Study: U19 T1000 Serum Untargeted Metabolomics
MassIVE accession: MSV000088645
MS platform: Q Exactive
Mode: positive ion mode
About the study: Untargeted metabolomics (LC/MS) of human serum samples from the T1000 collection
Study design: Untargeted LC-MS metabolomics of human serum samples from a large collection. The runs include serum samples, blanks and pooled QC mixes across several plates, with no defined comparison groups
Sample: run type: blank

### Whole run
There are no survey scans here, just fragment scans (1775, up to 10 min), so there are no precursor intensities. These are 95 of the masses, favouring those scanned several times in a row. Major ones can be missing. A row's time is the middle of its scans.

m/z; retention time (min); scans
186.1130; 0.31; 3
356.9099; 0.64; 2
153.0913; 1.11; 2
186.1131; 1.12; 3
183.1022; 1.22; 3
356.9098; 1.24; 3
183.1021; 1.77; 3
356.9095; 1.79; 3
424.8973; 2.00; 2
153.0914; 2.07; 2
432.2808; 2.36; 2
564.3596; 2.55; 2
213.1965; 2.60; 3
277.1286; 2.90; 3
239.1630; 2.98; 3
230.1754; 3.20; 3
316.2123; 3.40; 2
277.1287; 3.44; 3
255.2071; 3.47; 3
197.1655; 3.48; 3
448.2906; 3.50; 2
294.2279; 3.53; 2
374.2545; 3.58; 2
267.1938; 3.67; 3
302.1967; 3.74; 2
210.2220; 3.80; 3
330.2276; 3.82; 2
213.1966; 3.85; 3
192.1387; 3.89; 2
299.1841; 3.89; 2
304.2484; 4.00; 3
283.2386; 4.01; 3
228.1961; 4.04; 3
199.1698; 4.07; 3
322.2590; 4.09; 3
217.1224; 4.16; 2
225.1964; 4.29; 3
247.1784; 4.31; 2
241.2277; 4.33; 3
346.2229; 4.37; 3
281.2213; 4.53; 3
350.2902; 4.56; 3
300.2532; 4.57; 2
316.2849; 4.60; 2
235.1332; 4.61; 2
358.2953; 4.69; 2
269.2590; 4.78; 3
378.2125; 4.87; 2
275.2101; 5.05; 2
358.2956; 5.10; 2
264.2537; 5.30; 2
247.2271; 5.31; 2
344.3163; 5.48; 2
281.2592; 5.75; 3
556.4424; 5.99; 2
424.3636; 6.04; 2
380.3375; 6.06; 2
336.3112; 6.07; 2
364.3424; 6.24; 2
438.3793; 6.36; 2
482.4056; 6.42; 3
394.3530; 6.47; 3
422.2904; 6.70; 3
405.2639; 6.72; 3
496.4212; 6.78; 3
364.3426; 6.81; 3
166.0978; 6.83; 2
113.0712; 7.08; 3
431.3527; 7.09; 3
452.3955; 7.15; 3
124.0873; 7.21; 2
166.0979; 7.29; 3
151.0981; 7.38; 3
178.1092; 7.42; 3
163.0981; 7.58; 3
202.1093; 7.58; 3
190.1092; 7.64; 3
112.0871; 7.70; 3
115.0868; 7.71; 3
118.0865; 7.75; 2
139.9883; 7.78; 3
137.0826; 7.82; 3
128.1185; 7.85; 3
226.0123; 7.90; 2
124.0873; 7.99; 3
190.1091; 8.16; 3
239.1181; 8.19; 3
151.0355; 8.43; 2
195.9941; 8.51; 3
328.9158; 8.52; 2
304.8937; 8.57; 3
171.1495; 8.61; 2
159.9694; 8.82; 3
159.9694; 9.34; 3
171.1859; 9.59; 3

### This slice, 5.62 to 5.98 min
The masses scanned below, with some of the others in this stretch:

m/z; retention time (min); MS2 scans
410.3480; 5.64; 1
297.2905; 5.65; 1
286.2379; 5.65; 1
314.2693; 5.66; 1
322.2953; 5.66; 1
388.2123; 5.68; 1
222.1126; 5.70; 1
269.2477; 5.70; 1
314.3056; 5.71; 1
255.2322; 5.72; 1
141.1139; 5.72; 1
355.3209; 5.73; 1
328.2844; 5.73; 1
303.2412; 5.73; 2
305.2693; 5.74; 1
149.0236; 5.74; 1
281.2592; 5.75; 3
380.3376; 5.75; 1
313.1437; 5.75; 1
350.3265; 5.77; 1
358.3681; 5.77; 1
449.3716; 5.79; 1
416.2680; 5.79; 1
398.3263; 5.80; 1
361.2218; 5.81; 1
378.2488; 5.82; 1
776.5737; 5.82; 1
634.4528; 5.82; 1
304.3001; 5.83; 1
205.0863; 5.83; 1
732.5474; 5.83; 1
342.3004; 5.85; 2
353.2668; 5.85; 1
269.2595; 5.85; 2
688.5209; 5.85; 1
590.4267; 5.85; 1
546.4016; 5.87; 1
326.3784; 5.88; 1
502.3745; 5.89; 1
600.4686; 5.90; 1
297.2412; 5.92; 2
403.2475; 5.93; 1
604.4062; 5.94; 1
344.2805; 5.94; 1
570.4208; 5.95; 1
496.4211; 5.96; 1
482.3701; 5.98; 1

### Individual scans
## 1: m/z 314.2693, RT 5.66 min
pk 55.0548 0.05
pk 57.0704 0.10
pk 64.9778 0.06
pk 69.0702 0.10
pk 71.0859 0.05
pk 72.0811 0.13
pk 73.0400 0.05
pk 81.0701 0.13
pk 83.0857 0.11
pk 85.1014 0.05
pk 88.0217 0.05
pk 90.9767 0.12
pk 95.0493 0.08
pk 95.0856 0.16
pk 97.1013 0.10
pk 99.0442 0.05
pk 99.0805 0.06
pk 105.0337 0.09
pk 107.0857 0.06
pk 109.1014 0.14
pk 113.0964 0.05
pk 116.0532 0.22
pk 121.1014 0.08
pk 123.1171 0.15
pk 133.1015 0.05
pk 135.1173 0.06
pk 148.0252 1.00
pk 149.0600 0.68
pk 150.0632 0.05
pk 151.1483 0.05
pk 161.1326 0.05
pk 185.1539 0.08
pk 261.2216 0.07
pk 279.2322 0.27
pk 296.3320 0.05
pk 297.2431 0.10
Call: Likely formula C18H32O3 ([M+NH4]+, ion C18H36NO3+).

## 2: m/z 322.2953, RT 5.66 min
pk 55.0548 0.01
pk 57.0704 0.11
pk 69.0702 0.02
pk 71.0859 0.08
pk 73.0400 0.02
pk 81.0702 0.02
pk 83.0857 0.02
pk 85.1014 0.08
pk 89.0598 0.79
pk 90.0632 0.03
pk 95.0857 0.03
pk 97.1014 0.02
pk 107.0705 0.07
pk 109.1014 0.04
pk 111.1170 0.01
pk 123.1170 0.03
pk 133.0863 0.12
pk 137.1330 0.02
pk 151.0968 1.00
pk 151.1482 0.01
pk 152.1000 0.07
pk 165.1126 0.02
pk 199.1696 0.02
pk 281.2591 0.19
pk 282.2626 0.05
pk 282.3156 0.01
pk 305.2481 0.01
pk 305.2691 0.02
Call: Likely 2-[2-(2-undecoxyethoxy)ethoxy]ethanol, CCCCCCCCCCCOCCOCCOCCO or a close isomer (C17H36O4, [M+NH4]+). Likely class: Organooxygen compounds.
Peaks: 151.0968: C6H15O4+ (loss of C11H25N); 107.0705: C4H11O3+; 85.1014: C6H13+; 71.0859: C5H11+; 57.0704: C4H9+

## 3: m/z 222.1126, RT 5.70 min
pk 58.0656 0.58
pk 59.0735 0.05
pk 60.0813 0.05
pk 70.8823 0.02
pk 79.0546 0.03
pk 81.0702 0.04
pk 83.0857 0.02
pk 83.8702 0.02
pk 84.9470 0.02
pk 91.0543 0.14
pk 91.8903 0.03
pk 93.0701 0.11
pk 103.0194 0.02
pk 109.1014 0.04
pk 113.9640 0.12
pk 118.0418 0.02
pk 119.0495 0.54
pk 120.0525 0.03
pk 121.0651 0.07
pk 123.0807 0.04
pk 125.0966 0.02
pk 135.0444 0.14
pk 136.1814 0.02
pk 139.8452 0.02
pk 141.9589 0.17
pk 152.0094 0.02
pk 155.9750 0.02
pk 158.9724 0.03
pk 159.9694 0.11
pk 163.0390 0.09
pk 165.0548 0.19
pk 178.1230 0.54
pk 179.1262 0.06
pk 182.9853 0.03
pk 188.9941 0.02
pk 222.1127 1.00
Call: Ion formula C12H16NO3+; adduct and structure open.
Peaks: 222.1127: C12H16NO3+ precursor; 178.1230: C11H16NO+ (loss of CO2); 165.0548: C9H9O3+ (loss of C3H7N); 163.0390: C9H7O3+ (loss of C3H9N); 135.0444: C8H7O2+ (loss of C4H9NO); 121.0651: C8H9O+ (loss of C4H7NO2); 119.0495: C8H7O+ (loss of C4H9NO2); 109.1014: C8H13+ (loss of C4H3NO3); 93.0701: C7H9+ (loss of C5H7NO3); 91.0543: C7H7+ (loss of C5H9NO3); 81.0702: C6H9+ (loss of C6H7NO3); 79.0546: C6H7+ (loss of C6H9NO3); 60.0813: C3H10N+ (loss of C9H6O3); 58.0656: C3H8N+ (loss of C9H8O3)

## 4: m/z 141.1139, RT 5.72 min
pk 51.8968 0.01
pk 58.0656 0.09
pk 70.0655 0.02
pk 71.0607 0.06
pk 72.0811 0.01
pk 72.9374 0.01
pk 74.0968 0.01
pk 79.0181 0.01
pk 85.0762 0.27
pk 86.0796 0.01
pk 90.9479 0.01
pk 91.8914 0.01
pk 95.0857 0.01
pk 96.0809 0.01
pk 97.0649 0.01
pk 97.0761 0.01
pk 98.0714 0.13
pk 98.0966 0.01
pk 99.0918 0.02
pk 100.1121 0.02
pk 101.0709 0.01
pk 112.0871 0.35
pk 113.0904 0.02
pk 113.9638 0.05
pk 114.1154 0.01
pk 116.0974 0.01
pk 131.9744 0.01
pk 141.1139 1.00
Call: Ion formula C6H13N4+; adduct and structure open. Likely class: Diazinanes.
Peaks: 141.1139: C6H13N4+ precursor; 112.0871: C5H10N3+ (loss of CH3N); 99.0918: C5H11N2+ (loss of CH2N2); 98.0714: C4H8N3+ (loss of C2H5N); 85.0762: C4H9N2+ (loss of C2H4N2); 72.0811: C4H10N+ (loss of C2H3N3); 71.0607: C3H7N2+ (loss of C3H6N2); 70.0655: C4H8N+ (loss of C2H5N3); 58.0656: C3H8N+ (loss of C3H5N3)

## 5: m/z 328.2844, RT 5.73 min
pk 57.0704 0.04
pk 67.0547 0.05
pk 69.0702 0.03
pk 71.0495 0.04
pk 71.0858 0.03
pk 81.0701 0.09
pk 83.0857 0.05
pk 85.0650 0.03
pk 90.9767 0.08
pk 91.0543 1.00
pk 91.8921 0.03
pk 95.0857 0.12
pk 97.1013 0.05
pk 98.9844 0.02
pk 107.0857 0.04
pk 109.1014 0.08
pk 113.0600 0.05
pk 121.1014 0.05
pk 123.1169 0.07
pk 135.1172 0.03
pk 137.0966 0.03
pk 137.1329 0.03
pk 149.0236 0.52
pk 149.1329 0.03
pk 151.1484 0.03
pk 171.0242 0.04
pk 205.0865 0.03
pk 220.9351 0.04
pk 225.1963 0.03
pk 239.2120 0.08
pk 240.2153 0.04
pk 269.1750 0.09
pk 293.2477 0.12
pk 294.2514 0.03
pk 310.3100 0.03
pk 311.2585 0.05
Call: Ion formula probably C19H38NO3+.
Peaks: 311.2585: C19H35O3+ (loss of NH3); 293.2477: C19H33O2+ (loss of H2O + NH3); 123.1169: C9H15+; 121.1014: C9H13+; 113.0600: C6H9O2+; 109.1014: C8H13+; 97.1013: C7H13+; 95.0857: C7H11+; 91.0543: C7H7+; 83.0857: C6H11+; 81.0701: C6H9+; 67.0547: C5H7+; 57.0704: C4H9+

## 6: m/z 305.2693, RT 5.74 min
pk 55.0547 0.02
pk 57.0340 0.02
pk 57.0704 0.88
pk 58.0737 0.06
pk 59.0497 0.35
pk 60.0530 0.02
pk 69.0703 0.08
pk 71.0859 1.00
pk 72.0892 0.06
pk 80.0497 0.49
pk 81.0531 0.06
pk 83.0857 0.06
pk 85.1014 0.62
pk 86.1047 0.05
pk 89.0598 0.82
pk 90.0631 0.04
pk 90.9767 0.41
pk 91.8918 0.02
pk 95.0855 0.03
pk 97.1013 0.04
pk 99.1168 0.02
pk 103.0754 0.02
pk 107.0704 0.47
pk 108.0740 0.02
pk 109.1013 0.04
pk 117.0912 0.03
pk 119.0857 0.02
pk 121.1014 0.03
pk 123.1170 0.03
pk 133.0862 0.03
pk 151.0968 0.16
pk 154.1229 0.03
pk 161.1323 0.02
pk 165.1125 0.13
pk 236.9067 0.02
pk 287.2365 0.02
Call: Appears at about the same time as scan 2, and together they fit one molecule, C17H36O4, as [M+NH4]+ there and [M+H]+ here. Tentatively 2-[2-(2-undecoxyethoxy)ethoxy]ethanol, CCCCCCCCCCCOCCOCCOCCO or a related isomer (C17H36O4, [M+H]+).
Peaks: 165.1125: C7H17O4+ (loss of C10H20); 151.0968: C6H15O4+ (loss of C11H22); 109.1013: C8H13+; 107.0704: C4H11O3+ (loss of C13H26O); 97.1013: C7H13+; 85.1014: C6H13+; 83.0857: C6H11+; 71.0859: C5H11+; 69.0703: C5H9+; 59.0497: C3H7O+; 57.0704: C4H9+

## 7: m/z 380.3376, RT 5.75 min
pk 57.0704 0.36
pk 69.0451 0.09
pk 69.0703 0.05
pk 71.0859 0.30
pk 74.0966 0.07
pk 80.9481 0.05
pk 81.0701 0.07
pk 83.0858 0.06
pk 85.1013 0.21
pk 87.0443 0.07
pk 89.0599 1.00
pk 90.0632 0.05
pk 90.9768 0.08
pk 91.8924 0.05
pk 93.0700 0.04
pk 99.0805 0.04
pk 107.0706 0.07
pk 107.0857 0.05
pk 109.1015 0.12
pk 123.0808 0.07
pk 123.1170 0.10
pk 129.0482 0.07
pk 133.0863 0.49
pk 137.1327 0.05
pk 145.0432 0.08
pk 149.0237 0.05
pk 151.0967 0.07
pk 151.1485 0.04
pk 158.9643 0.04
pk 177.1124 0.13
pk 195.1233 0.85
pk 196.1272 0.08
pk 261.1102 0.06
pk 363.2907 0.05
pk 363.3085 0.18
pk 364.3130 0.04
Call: Likely 3,6,9,12-Tetraoxatetracosan-1-ol, CCCCCCCCCCCCOCCOCCOCCOCCO or a close isomer (C20H42O5, [M+NH4]+).
Peaks: 195.1233: C8H19O5+ (loss of C12H27N); 151.1485: C11H19+; 151.0967: C6H15O4+; 137.1327: C10H17+; 123.1170: C9H15+; 109.1015: C8H13+; 107.0857: C8H11+; 107.0706: C4H11O3+; 99.0805: C6H11O+; 93.0700: C7H9+; 87.0443: C4H7O2+; 85.1013: C6H13+; 83.0858: C6H11+; 81.0701: C6H9+; 71.0859: C5H11+; 69.0703: C5H9+; 57.0704: C4H9+

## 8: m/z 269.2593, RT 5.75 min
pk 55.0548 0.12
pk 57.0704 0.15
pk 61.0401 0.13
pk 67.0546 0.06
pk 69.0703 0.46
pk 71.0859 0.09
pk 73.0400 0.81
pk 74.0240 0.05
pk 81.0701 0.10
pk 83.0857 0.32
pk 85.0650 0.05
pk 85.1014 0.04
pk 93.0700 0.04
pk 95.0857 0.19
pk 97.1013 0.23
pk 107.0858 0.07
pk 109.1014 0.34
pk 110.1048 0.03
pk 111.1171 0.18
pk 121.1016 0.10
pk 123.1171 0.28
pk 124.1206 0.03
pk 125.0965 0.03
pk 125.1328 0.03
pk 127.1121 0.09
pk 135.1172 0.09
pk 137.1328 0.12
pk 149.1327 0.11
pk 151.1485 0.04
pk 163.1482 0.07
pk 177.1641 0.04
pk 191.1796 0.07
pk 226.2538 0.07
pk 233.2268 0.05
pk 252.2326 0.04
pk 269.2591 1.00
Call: Ion formula probably C16H33N2O+.
Peaks: 269.2591: C16H33N2O+ precursor; 252.2326: C16H30NO+ (loss of NH3); 226.2538: C15H32N+ (loss of HNCO); 191.1796: C14H23+; 177.1641: C13H21+; 151.1485: C11H19+ (loss of C5H14N2O); 137.1328: C10H17+ (loss of C6H16N2O); 135.1172: C10H15+; 127.1121: C8H15O+ (loss of C8H18N2); 123.1171: C9H15+ (loss of C7H18N2O); 121.1016: C9H13+; 111.1171: C8H15+ (loss of C8H18N2O); 109.1014: C8H13+ (loss of C8H20N2O); 107.0858: C8H11+; 97.1013: C7H13+ (loss of C9H20N2O); 95.0857: C7H11+ (loss of C9H22N2O); 93.0700: C7H9+; 85.1014: C6H13+ (loss of C10H20N2O); 85.0650: C5H9O+ (loss of C11H24N2); 83.0857: C6H11+ (loss of C10H22N2O); 81.0701: C6H9+ (loss of C10H24N2O); 73.0400: C2H5N2O+ (loss of C14H28); 71.0859: C5H11+ (loss of C11H22N2O); 69.0703: C5H9+; 67.0546: C5H7+; 57.0704: C4H9+; 55.0548: C4H7+

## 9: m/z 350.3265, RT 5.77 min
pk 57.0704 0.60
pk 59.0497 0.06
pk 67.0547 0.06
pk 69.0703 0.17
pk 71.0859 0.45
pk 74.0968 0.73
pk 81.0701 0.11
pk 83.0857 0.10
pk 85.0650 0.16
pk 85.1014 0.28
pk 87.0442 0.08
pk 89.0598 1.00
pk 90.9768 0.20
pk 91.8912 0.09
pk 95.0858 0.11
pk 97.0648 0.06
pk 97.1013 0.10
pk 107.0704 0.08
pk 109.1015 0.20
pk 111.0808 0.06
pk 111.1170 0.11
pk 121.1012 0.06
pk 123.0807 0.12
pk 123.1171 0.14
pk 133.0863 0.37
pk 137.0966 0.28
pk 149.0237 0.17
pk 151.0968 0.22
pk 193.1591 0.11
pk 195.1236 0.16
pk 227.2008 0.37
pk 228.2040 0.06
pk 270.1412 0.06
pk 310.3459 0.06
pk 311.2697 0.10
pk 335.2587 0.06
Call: Ion formula probably C19H44NO4+.
Peaks: 151.0968: C6H15O4+ (loss of C13H29N); 137.0966: C9H13O+; 123.1171: C9H15+; 121.1012: C9H13+; 111.1170: C8H15+; 111.0808: C7H11O+; 109.1015: C8H13+; 107.0704: C4H11O3+; 97.1013: C7H13+; 97.0648: C6H9O+; 95.0858: C7H11+; 87.0442: C4H7O2+; 85.1014: C6H13+; 85.0650: C5H9O+; 83.0857: C6H11+; 81.0701: C6H9+; 71.0859: C5H11+; 69.0703: C5H9+; 67.0547: C5H7+; 59.0497: C3H7O+; 57.0704: C4H9+

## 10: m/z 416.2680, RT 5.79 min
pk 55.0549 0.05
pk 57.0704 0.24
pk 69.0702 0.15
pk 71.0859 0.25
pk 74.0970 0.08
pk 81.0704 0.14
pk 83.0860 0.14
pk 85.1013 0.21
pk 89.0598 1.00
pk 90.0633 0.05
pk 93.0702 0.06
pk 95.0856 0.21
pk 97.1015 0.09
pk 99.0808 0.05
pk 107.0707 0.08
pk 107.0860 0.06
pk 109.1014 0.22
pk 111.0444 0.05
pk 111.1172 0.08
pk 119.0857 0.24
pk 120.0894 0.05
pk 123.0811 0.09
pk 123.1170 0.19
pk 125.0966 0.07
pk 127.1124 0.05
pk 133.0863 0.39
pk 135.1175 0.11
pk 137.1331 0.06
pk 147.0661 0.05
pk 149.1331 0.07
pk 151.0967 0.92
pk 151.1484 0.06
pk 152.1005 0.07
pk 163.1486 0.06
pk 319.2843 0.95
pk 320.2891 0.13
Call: Tentatively 2-[2-(2-dodecoxyethoxy)ethoxy]ethyl hydrogen sulfate, CCCCCCCCCCCCOCCOCCOCCOS(=O)(=O)O or a related isomer (C18H38O7S, [M+NH4]+).
Peaks: 319.2843: C18H39O4+ (loss of H3NO3S); 163.1486: C12H19+; 151.1484: C11H19+; 151.0967: C6H15O4+; 149.1331: C11H17+; 147.0661: C6H11O4+; 137.1331: C10H17+; 135.1175: C10H15+; 133.0863: C6H13O3+; 127.1124: C8H15O+; 125.0966: C8H13O+; 123.1170: C9H15+; 119.0857: C9H11+; 111.1172: C8H15+; 111.0444: C6H7O2+; 109.1014: C8H13+; 107.0860: C8H11+; 107.0707: C4H11O3+; 99.0808: C6H11O+; 97.1015: C7H13+; 95.0856: C7H11+; 93.0702: C7H9+; 89.0598: C4H9O2+; 85.1013: C6H13+; 83.0860: C6H11+; 81.0704: C6H9+; 71.0859: C5H11+; 69.0702: C5H9+; 57.0704: C4H9+; 55.0549: C4H7+

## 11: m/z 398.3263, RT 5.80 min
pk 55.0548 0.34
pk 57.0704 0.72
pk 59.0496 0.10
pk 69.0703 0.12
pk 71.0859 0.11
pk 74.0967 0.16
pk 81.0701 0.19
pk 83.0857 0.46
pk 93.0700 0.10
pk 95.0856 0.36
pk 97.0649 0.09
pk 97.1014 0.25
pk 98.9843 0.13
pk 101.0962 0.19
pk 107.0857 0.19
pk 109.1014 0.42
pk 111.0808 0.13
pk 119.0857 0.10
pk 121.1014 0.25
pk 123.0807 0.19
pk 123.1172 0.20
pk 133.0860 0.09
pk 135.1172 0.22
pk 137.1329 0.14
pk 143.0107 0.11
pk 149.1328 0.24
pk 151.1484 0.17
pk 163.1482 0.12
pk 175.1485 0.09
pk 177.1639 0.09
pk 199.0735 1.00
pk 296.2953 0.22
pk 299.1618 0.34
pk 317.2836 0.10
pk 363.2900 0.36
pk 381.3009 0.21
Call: Ion formula probably C23H44NO4+.
Peaks: 381.3009: C23H41O4+ (loss of NH3); 363.2900: C23H39O3+ (loss of H2O + NH3); 317.2836: C22H37O+; 296.2953: C19H38NO+ (loss of C4H6O3); 177.1639: C13H21+; 175.1485: C13H19+; 163.1482: C12H19+; 151.1484: C11H19+; 149.1328: C11H17+; 137.1329: C10H17+; 135.1172: C10H15+; 123.1172: C9H15+; 121.1014: C9H13+; 119.0857: C9H11+; 111.0808: C7H11O+; 109.1014: C8H13+; 107.0857: C8H11+; 101.0962: C6H13O+; 97.1014: C7H13+; 97.0649: C6H9O+; 95.0856: C7H11+; 93.0700: C7H9+; 83.0857: C6H11+; 81.0701: C6H9+; 71.0859: C5H11+; 69.0703: C5H9+; 59.0496: C3H7O+; 57.0704: C4H9+; 55.0548: C4H7+

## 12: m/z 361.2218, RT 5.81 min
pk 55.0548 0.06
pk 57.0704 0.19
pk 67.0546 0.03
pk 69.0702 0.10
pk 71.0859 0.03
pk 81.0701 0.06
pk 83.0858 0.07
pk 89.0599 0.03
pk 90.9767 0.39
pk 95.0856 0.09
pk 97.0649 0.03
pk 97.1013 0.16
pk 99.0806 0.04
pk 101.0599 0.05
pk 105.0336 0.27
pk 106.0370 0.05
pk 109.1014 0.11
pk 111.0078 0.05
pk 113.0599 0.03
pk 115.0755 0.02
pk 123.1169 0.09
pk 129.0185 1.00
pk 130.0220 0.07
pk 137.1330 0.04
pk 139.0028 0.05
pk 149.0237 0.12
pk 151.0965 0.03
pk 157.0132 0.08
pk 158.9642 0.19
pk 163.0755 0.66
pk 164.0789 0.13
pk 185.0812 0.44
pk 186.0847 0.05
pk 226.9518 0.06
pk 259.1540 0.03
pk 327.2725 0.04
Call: Likely Tributyl citrate, CCCCOC(=O)CC(O)(CC(=O)OCCCC)C(=O)OCCCC or a close isomer (C18H32O7, [M+H]+). A better scan would help confirm this.
Peaks: 185.0812: C9H13O4+ (loss of C9H20O3); 163.0755: C10H11O2+; 157.0132: C6H5O5+; 149.0237: C8H5O3+; 129.0185: C5H5O4+; 123.1169: C9H15+; 111.0078: C5H3O3+; 109.1014: C8H13+; 105.0336: C7H5O+; 101.0599: C5H9O2+; 97.1013: C7H13+; 95.0856: C7H11+; 83.0858: C6H11+; 81.0701: C6H9+; 69.0702: C5H9+; 57.0704: C4H9+; 55.0548: C4H7+
Chance of each structure for C18H32O7 [M+H]+: Tributyl citrate, CCCCOC(=O)CC(O)(CC(=O)OCCCC)C(=O)OCCCC: 0.28; dibutyl 2-(1-butylperoxyethenyl)-2-hydroxybutanedioate, C=C(OOCCCC)C(O)(CC(=O)OCCCC)C(=O)OCCCC: 0.07; tris(2-methylpropyl) 2-hydroxypropane-1,2,3-tricarboxylate, CC(C)COC(=O)CC(O)(CC(=O)OCC(C)C)C(=O)OCC(C)C: 0.05; something else: 0.60

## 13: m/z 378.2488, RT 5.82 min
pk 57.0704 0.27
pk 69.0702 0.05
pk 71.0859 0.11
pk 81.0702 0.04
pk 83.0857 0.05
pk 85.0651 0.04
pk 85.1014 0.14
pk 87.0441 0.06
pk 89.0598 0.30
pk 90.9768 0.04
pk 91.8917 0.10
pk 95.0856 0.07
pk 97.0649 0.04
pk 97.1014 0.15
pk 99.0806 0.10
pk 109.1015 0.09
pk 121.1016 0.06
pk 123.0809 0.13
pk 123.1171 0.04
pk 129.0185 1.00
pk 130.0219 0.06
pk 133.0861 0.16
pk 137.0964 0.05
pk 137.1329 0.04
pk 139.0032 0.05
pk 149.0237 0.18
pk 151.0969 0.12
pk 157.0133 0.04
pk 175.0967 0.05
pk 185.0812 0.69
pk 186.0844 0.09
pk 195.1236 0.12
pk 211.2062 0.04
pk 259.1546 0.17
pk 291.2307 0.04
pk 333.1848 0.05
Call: Appears at about the same time as scan 12, and together they fit one molecule, C18H32O7, as [M+H]+ there and [M+NH4]+ here. From this scan alone: Small ions: 151.0969 C6H15O4+, 133.0861 C6H13O3+, 129.0185 C5H5O4+, 121.1016 C9H13+, 109.1015 C8H13+, 99.0806 C6H11O+, 97.1014 C7H13+, 95.0856 C7H11+, 89.0598 C4H9O2+, 87.0441 C4H7O2+, 85.1014 C6H13+, 83.0857 C6H11+, 71.0859 C5H11+, 69.0702 C5H9+, 57.0704 C4H9+. Commonly read as 133.0861 (polyethylene glycol unit), 89.0598 (polyethylene glycol unit), though other structures fit.

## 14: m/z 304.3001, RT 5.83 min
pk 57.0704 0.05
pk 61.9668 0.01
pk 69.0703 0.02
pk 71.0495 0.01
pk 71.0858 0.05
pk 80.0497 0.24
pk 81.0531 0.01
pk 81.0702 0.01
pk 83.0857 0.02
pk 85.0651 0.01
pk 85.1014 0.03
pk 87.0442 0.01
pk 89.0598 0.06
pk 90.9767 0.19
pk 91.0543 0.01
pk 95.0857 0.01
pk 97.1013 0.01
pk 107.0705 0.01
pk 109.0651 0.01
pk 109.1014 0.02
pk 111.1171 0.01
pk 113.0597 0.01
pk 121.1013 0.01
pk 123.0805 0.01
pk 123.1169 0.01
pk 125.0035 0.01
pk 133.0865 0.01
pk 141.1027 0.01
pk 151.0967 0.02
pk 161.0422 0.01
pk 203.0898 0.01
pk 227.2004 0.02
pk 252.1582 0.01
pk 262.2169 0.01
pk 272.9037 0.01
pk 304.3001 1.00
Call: Likely Cetylpyridinium, CCCCCCCCCCCCCCCC[n+]1ccccc1 or a close isomer (C21H38N, [M]+). Likely class: Pyridines and derivatives.
Peaks: 304.3001: C21H38N+ precursor; 121.1013: C9H13+ (loss of C12H25N); 111.1171: C8H15+ (loss of C13H23N); 109.1014: C8H13+ (loss of C13H25N); 97.1013: C7H13+; 95.0857: C7H11+; 91.0543: C7H7+; 85.1014: C6H13+; 83.0857: C6H11+; 81.0702: C6H9+; 80.0497: C5H6N+; 71.0858: C5H11+; 69.0703: C5H9+; 57.0704: C4H9+

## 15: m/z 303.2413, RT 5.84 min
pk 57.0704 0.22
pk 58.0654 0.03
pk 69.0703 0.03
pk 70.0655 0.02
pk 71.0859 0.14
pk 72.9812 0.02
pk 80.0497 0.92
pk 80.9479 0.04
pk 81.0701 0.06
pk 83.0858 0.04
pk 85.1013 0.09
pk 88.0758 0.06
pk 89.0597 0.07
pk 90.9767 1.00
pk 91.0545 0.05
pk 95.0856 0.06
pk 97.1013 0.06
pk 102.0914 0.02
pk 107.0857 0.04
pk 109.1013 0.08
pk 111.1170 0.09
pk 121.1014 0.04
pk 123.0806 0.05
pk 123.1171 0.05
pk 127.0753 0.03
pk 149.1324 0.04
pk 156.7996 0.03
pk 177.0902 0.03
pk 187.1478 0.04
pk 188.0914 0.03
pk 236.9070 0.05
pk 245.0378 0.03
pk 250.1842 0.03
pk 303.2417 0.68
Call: Likely formula C17H32N2O ([M+Na]+, ion C17H32N2NaO+). This ion alone may not settle the call.
Peaks: 303.2417: C17H32N2NaO+ precursor; 187.1478: C14H19+; 123.1171: C9H15+ (loss of C8H17N2NaO); 121.1014: C9H13+ (loss of C8H19N2NaO); 111.1170: C8H15+ (loss of C9H17N2NaO); 109.1013: C8H13+ (loss of C9H19N2NaO); 107.0857: C8H11+ (loss of C9H21N2NaO); 97.1013: C7H13+; 95.0856: C7H11+; 91.0545: C7H7+; 88.0758: C4H10NO+; 85.1013: C6H13+; 83.0858: C6H11+; 81.0701: C6H9+; 80.0497: C5H6N+; 71.0859: C5H11+; 57.0704: C4H9+

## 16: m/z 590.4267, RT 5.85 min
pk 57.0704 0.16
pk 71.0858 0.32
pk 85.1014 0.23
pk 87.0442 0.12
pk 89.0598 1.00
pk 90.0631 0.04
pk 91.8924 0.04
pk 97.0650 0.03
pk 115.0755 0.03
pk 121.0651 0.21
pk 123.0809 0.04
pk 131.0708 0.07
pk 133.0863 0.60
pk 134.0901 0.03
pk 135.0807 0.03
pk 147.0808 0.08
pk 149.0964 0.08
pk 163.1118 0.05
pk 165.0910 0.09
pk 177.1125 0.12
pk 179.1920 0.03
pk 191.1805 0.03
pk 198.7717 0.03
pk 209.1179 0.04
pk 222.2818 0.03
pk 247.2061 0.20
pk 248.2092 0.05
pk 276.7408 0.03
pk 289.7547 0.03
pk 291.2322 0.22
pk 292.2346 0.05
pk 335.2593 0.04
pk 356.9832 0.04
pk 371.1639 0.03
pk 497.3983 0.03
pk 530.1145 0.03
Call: Tentatively CCCCCCCCCc1ccc(OCCOCCOCCOCCOCCOCCOCCOCCO)cc1 or a related isomer (C31H56O9, [M+NH4]+).
Peaks: 291.2322: C19H31O2+; 247.2061: C17H27O+; 165.0910: C10H13O2+; 163.1118: C11H15O+; 149.0964: C10H13O+; 147.0808: C10H11O+; 131.0708: C6H11O3+; 121.0651: C8H9O+; 87.0442: C4H7O2+; 85.1014: C6H13+; 71.0858: C5H11+; 57.0704: C4H9+
Chance of each structure for C31H56O9 [M+NH4]+: CCCCCCCCCc1ccc(OCCOCCOCCOCCOCCOCCOCCOCCO)cc1: 0.42; CCCCCCC(C)(C)c1ccc(OCCOCCOCCOCCOCCOCCOCCOCCO)cc1: 0.07; CCC(C)CCC(CC)c1ccc(OCCOCCOCCOCCOCCOCCOCCOCCO)cc1: 0.03; something else: 0.48

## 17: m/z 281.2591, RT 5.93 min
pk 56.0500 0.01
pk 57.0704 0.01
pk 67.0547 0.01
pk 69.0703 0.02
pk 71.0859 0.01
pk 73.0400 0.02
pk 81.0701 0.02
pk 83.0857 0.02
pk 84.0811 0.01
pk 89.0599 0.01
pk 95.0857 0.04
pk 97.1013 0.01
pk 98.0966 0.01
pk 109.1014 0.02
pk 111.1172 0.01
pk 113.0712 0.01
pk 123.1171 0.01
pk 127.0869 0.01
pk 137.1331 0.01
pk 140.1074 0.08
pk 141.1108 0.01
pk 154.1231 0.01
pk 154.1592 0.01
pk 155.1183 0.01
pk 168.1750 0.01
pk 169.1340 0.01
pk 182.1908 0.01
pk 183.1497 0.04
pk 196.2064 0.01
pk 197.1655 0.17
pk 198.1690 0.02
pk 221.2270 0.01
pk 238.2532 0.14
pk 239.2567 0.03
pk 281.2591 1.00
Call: Appears at about the same time as scan 15, and together they fit one molecule, C17H32N2O, as [M+Na]+ there and [M+H]+ here. That would make the ion C17H33N2O+.
Peaks: 281.2591: C17H33N2O+ precursor; 238.2532: C16H32N+ (loss of HNCO); 197.1655: C11H21N2O+ (loss of C6H12); 196.2064: C13H26N+ (loss of C4H7NO); 183.1497: C10H19N2O+ (loss of C7H14); 182.1908: C12H24N+ (loss of C5H9NO); 169.1340: C9H17N2O+ (loss of C8H16); 168.1750: C11H22N+ (loss of C6H11NO); 140.1074: C8H14NO+ (loss of C9H19N); 127.0869: C6H11N2O+ (loss of C11H22); 123.1171: C9H15+ (loss of C8H18N2O); 113.0712: C5H9N2O+ (loss of C12H24); 109.1014: C8H13+ (loss of C9H20N2O); 97.1013: C7H13+ (loss of C10H20N2O); 95.0857: C7H11+ (loss of C10H22N2O); 84.0811: C5H10N+ (loss of C12H23NO); 83.0857: C6H11+ (loss of C11H22N2O); 81.0701: C6H9+; 73.0400: C2H5N2O+; 69.0703: C5H9+; 57.0704: C4H9+

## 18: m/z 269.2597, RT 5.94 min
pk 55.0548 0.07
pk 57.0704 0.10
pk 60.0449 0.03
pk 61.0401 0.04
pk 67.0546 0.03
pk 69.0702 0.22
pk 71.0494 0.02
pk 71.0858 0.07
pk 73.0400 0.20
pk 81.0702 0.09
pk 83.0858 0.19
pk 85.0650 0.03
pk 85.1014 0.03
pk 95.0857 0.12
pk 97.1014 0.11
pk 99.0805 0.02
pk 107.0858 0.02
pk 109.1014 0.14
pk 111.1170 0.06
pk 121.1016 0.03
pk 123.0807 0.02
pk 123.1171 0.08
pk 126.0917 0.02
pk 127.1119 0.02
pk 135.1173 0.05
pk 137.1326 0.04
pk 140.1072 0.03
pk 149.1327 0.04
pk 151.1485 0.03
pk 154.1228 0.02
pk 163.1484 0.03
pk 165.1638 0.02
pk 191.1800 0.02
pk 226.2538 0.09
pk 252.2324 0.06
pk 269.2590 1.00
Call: Ion formula probably C16H33N2O+.
Peaks: 269.2590: C16H33N2O+ precursor; 252.2324: C16H30NO+ (loss of NH3); 226.2538: C15H32N+ (loss of HNCO); 191.1800: C14H23+; 165.1638: C12H21+ (loss of C4H12N2O); 154.1228: C9H16NO+ (loss of C7H17N); 151.1485: C11H19+ (loss of C5H14N2O); 140.1072: C8H14NO+ (loss of C8H19N); 137.1326: C10H17+ (loss of C6H16N2O); 135.1173: C10H15+; 127.1119: C8H15O+ (loss of C8H18N2); 126.0917: C7H12NO+ (loss of C9H21N); 123.1171: C9H15+ (loss of C7H18N2O); 121.1016: C9H13+; 111.1170: C8H15+ (loss of C8H18N2O); 109.1014: C8H13+ (loss of C8H20N2O); 107.0858: C8H11+; 99.0805: C6H11O+ (loss of C10H22N2); 97.1014: C7H13+ (loss of C9H20N2O); 95.0857: C7H11+ (loss of C9H22N2O); 85.1014: C6H13+ (loss of C10H20N2O); 85.0650: C5H9O+ (loss of C11H24N2); 83.0858: C6H11+ (loss of C10H22N2O); 81.0702: C6H9+ (loss of C10H24N2O); 73.0400: C2H5N2O+ (loss of C14H28); 71.0858: C5H11+ (loss of C11H22N2O); 71.0494: C4H7O+ (loss of C12H26N2); 69.0702: C5H9+; 67.0546: C5H7+; 60.0449: C2H6NO+; 57.0704: C4H9+; 55.0548: C4H7+

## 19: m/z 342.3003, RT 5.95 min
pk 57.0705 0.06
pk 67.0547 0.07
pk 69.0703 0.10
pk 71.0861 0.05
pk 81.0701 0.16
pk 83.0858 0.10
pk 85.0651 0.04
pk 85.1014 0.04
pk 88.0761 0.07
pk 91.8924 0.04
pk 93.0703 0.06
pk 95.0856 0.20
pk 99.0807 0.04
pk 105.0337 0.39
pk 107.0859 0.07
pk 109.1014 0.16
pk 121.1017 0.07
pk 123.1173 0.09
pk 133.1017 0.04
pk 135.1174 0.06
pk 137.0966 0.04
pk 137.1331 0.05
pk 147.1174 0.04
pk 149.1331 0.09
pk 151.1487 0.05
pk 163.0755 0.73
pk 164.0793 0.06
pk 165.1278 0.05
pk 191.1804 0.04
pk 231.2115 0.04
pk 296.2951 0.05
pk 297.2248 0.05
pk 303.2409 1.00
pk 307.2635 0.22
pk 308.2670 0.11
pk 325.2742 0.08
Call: Likely formula C20H36O3 ([M+NH4]+, ion C20H40NO3+).

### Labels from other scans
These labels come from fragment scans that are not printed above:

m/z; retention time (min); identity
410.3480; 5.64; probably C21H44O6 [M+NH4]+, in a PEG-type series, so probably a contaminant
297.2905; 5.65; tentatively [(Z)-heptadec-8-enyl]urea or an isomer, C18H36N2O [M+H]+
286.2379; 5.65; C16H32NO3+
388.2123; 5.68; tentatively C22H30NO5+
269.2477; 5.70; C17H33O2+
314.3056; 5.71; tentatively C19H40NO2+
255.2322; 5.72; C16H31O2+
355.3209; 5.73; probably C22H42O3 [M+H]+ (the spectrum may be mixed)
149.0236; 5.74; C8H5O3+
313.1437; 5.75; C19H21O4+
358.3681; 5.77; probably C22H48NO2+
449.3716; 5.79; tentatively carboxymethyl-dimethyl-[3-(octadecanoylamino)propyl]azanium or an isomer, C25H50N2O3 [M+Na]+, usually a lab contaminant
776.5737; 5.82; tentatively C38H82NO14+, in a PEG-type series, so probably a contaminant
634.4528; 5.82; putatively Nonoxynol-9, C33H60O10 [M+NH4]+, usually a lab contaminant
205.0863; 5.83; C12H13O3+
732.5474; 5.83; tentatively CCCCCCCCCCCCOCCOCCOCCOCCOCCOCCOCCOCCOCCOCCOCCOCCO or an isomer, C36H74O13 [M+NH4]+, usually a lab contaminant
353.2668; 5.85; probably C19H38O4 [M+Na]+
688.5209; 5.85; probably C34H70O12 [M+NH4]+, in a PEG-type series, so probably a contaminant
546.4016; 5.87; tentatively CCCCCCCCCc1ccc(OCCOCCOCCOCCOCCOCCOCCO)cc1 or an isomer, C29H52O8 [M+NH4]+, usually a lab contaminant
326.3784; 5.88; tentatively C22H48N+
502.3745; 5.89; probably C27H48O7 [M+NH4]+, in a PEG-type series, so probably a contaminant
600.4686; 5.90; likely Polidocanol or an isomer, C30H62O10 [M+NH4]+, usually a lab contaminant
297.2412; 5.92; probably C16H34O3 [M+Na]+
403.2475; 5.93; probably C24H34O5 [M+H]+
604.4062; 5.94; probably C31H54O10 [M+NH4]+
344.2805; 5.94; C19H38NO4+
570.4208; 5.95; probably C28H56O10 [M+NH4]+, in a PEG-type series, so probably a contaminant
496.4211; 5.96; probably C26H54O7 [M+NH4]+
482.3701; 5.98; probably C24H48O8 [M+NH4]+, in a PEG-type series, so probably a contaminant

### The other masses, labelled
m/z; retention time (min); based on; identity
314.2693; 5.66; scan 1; probably C18H32O3 [M+NH4]+
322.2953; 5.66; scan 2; likely 2-[2-(2-undecoxyethoxy)ethoxy]ethanol or an isomer, C17H36O4 [M+NH4]+, usually a lab contaminant
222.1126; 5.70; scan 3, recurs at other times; C12H16NO3+ (perhaps background, or a peak's tail)
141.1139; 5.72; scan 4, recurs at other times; C6H13N4+ (perhaps background, or a peak's tail)
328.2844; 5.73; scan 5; tentatively C19H38NO3+
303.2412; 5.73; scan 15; probably C17H32N2O [M+Na]+
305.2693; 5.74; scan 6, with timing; probably [M+H]+ of the molecule that gives 322.2953 (likely 2-[2-(2-undecoxyethoxy)ethoxy]ethanol or an isomer), usually a lab contaminant
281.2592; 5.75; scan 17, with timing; probably [M+H]+ of the molecule that gives 303.2412 (C17H32N2O)
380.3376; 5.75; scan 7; likely 3,6,9,12-Tetraoxatetracosan-1-ol or an isomer, C20H42O5 [M+NH4]+, usually a lab contaminant
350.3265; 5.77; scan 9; tentatively C19H44NO4+, in a PEG-type series, so probably a contaminant
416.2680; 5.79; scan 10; tentatively 2-[2-(2-dodecoxyethoxy)ethoxy]ethyl hydrogen sulfate or an isomer, C18H38O7S [M+NH4]+, usually a lab contaminant
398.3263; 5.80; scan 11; tentatively C23H44NO4+
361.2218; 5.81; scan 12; likely Tributyl citrate or an isomer, C18H32O7 [M+H]+, usually a lab contaminant
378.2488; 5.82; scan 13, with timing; probably [M+NH4]+ of the molecule that gives 361.2218 (likely Tributyl citrate or an isomer), usually a lab contaminant
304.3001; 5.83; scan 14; likely Cetylpyridinium or an isomer, C21H38N [M]+, usually a lab contaminant
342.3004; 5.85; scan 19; probably C20H36O3 [M+NH4]+
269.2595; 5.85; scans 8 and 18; tentatively C16H33N2O+
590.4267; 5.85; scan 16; tentatively CCCCCCCCCc1ccc(OCCOCCOCCOCCOCCOCCOCCOCCO)cc1 or an isomer, C31H56O9 [M+NH4]+, usually a lab contaminant

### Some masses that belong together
- At 5.66 min, 2 masses probably come from one molecule, likely 2-[2-(2-undecoxyethoxy)ethoxy]ethanol or an isomer (C17H36O4), usually a lab contaminant: 322.2953 [M+NH4]+ and 305.2693 [M+H]+.
- At 5.73 min, 2 masses probably come from one molecule, C17H32N2O: 303.2412 [M+Na]+ and 281.2592 [M+H]+.
- At 5.81 min, 2 masses probably come from one molecule, likely Tributyl citrate or an isomer (C18H32O7), usually a lab contaminant: 361.2218 [M+H]+ and 378.2488 [M+NH4]+.